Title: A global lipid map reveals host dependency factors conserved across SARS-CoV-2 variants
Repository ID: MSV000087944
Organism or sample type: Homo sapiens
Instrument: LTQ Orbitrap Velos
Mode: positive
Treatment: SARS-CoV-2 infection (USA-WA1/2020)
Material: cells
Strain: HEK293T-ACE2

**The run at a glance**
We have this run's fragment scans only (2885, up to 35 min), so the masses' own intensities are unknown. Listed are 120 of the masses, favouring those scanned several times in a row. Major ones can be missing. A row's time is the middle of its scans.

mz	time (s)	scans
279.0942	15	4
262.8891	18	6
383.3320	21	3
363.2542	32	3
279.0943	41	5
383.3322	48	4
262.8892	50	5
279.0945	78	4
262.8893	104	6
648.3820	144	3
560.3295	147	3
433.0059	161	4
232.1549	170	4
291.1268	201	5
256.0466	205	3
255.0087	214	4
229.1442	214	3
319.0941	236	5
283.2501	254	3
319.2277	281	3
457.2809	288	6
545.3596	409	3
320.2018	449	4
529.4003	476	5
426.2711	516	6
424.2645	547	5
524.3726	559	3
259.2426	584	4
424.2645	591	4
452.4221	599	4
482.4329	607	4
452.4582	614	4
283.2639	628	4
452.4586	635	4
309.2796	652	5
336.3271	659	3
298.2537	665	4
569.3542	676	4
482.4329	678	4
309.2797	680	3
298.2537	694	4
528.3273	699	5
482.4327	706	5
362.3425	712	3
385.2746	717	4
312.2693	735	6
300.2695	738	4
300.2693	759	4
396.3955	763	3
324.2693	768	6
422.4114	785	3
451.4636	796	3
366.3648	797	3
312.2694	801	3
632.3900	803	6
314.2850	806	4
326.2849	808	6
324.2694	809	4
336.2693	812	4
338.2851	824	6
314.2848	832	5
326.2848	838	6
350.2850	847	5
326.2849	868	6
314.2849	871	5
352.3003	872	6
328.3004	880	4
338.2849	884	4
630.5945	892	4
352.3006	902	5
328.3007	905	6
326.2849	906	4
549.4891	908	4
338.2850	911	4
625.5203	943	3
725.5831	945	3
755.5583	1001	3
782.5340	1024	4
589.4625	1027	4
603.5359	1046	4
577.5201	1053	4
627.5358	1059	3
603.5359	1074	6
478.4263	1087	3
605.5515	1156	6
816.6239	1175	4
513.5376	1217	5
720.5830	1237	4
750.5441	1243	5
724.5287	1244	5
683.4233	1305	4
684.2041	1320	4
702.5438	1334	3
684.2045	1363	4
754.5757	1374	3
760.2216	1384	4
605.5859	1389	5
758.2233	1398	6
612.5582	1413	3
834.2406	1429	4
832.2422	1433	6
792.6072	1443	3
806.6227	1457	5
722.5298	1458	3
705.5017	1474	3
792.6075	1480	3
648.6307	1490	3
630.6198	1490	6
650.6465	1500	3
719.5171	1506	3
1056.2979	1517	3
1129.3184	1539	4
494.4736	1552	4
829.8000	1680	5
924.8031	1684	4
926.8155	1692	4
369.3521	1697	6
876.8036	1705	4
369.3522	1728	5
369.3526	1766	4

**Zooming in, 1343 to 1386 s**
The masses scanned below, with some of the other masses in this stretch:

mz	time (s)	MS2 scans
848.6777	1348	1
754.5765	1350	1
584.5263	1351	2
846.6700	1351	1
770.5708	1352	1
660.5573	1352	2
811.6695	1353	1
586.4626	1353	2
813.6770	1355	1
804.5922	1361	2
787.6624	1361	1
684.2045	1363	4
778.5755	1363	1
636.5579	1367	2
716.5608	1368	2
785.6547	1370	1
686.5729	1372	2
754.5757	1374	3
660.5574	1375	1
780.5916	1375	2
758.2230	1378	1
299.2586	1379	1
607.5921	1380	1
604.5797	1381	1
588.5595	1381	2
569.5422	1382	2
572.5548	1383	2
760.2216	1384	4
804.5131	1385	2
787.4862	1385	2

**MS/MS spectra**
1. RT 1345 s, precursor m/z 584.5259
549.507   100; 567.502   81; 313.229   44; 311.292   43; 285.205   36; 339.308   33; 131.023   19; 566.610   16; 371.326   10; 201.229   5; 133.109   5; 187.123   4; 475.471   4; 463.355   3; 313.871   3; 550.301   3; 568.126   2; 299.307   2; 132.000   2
Ion formula probably C35H70NO5+.

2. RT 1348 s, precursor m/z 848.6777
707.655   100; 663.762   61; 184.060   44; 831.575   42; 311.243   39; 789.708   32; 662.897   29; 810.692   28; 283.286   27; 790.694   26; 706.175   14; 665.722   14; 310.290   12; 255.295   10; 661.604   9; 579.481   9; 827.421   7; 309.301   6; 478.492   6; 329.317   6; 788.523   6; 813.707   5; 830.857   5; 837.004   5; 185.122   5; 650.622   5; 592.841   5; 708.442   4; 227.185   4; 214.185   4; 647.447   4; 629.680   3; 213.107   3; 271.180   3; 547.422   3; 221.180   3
Ion formula probably C54H90NO6+. Some main peaks are unassigned, so the spectrum may be mixed.

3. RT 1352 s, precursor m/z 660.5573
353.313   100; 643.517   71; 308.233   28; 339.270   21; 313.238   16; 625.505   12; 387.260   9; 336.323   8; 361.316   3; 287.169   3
Ion formula probably C41H74NO5+.

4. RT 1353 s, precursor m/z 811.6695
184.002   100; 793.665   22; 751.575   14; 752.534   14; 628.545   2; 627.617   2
Probably SM 42:3;O2, C47H91N2O6P, as [M+H]+. This scan alone may not settle the call.
Fragment ions: 184.002: C3H7NO6P+

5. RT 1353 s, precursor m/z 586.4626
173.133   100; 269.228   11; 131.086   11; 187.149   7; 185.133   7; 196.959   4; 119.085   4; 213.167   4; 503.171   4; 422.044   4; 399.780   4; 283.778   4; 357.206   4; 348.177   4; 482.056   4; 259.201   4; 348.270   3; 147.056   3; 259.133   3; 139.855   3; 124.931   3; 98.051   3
Tentatively Lutein, CC(C=CC=C(C)C=CC1=C(C)CC(O)CC1(C)C)=CC=CC=C(C)C=CC=C(C)C=CC1C(C)=CC(O)CC1(C)C or a related isomer (C40H56O2, [M+NH4]+). Likely class: Prenol lipids.
Candidates for C40H56O2 [M+NH4]+, with the chance of each: Lutein, CC(C=CC=C(C)C=CC1=C(C)CC(O)CC1(C)C)=CC=CC=C(C)C=CC=C(C)C=CC1C(C)=CC(O)CC1(C)C: 33%; Lactucaxanthin, CC(C=CC=C(C)C=CC1C(C)=CC(O)CC1(C)C)=CC=CC=C(C)C=CC=C(C)C=CC1C(C)=CC(O)CC1(C)C: 4%; none of these: 63%
Fragment ions: 269.228: C20H29+; 187.149: C14H19+; 185.133: C14H17+; 173.133: C13H17+; 131.086: C10H11+; 119.085: C9H11+

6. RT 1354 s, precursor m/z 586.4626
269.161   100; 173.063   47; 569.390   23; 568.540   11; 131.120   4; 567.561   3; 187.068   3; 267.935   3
Ion formula probably C40H60NO2+. Some main peaks are unassigned, so the spectrum may be mixed.

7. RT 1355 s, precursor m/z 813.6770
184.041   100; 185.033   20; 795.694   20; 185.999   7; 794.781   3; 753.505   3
A weak lead: SM 42:3;O2, C47H91N2O6P, [M+H]+. The selected precursor is its M+2 isotope peak.

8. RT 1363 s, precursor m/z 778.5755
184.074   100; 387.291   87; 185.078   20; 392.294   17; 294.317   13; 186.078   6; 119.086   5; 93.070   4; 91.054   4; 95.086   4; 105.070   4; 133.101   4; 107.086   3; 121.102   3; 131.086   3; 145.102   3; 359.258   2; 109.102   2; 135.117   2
Ion formula C45H81NO7P+; adduct and structure open. Likely class: Glycerophospholipids. This scan alone may not settle the call.
Fragment ions: 392.294: C20H43NO4P+; 387.291: C25H39O3+; 294.317: C20H40N+; 184.074: C5H15NO4P+; 119.086: C9H11+; 93.070: C7H9+

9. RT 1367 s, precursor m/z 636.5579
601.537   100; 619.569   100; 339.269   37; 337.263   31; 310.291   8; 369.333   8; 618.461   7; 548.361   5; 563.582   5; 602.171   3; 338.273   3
Ion formula probably C39H74NO5+. This scan alone may not settle the call.

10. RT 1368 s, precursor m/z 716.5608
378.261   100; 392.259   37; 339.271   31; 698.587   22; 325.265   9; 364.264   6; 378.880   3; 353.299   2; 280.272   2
Ion formula probably C40H79NO7P+. This scan alone may not settle the call.

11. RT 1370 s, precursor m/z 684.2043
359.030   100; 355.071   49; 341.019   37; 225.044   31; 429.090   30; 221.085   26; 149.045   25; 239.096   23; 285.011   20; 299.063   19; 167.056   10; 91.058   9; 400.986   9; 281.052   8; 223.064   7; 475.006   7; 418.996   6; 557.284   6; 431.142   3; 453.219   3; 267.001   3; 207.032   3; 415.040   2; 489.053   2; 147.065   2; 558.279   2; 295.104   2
Likely siloxane background ion.

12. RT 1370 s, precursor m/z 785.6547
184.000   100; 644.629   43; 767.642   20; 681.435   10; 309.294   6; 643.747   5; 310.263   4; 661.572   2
Ion formula C45H90N2O6P+; adduct and structure open.

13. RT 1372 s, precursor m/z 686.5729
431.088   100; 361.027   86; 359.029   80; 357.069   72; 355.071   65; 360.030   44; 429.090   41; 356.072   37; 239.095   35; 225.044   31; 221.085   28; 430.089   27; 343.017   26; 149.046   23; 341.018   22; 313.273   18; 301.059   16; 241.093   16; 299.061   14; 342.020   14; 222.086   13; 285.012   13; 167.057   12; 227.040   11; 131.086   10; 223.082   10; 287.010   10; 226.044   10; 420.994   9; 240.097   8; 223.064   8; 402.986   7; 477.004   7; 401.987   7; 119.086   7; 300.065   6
Ion formula C43H76NO5+; adduct and structure open.

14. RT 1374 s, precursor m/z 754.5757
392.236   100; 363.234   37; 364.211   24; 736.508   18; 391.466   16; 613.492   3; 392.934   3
Ion formula C43H81NO7P+; adduct and structure open. Likely class: Glycerophospholipids. This scan alone may not settle the call.
Fragment ions: 392.236: C22H35NO3P+; 363.234: C25H31O2+

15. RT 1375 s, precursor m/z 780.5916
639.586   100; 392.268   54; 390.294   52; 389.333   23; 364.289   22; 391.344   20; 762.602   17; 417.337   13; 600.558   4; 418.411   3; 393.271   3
Ion formula probably C45H83NO7P+. Likely class: Glycerophospholipids.
Fragment ions: 639.586: C40H80O3P+; 417.337: C27H45O3+

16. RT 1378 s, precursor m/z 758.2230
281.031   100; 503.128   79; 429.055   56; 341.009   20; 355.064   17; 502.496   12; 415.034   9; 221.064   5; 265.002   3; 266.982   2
Likely siloxane background ion. This scan alone may not settle the call.

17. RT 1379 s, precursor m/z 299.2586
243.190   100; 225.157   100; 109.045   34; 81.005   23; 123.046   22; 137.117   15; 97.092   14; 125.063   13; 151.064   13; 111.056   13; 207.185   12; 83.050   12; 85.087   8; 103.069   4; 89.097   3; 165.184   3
Ion formula C18H35O3+; adduct and structure open. This scan alone may not settle the call. Some main peaks are unassigned, so the spectrum may be mixed.

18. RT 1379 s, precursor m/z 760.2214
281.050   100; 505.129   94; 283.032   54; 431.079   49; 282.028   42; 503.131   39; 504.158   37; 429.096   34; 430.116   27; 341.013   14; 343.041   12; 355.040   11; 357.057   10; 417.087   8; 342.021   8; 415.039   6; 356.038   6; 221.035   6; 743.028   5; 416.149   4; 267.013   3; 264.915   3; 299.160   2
Likely siloxane background ion. This scan alone may not settle the call.

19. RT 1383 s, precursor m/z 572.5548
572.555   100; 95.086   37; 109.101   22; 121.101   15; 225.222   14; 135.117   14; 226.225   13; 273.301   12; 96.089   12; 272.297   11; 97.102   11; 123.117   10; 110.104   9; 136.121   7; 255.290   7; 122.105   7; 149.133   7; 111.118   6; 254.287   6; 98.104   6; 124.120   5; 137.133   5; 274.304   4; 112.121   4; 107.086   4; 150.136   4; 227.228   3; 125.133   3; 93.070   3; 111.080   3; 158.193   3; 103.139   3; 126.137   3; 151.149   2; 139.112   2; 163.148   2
By mass alone: 163.148 C12H19+, 151.149 C11H19+, 149.133 C11H17+, 139.112 C9H15O+, 137.133 C10H17+, 135.117 C10H15+, 125.133 C9H17+, 123.117 C9H15+, 121.101 C9H13+, 111.118 C8H15+, 111.080 C7H11O+, 109.101 C8H13+, 107.086 C8H11+, 97.102 C7H13+, 95.086 C7H11+, 93.070 C7H9+.

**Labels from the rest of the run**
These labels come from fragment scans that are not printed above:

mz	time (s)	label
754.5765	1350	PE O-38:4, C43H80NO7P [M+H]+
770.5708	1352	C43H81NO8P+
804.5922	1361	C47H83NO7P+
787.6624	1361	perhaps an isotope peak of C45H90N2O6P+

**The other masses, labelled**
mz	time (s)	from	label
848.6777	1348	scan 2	tentatively C54H90NO6+ (the spectrum may be mixed)
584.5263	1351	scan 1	tentatively C35H70NO5+
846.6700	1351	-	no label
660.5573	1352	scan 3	tentatively C41H74NO5+
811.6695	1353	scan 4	likely SM 42:3;O2, C47H91N2O6P [M+H]+
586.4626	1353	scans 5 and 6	tentatively Lutein or an isomer, C40H56O2 [M+NH4]+
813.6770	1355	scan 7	perhaps an isotope peak of C47H92N2O6P+
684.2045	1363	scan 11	probably a siloxane background ion
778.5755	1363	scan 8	probably C45H81NO7P+
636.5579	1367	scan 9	tentatively C39H74NO5+
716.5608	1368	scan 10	tentatively C40H79NO7P+
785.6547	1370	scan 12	probably C45H90N2O6P+
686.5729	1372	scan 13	probably C43H76NO5+
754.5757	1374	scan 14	probably C43H81NO7P+
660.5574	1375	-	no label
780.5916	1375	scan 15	tentatively C45H83NO7P+
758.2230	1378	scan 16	probably a siloxane background ion
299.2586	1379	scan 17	probably C18H35O3+ (the spectrum may be mixed)
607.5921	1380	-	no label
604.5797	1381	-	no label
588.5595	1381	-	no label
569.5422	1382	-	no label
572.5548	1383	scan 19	no label
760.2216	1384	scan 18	probably a siloxane background ion
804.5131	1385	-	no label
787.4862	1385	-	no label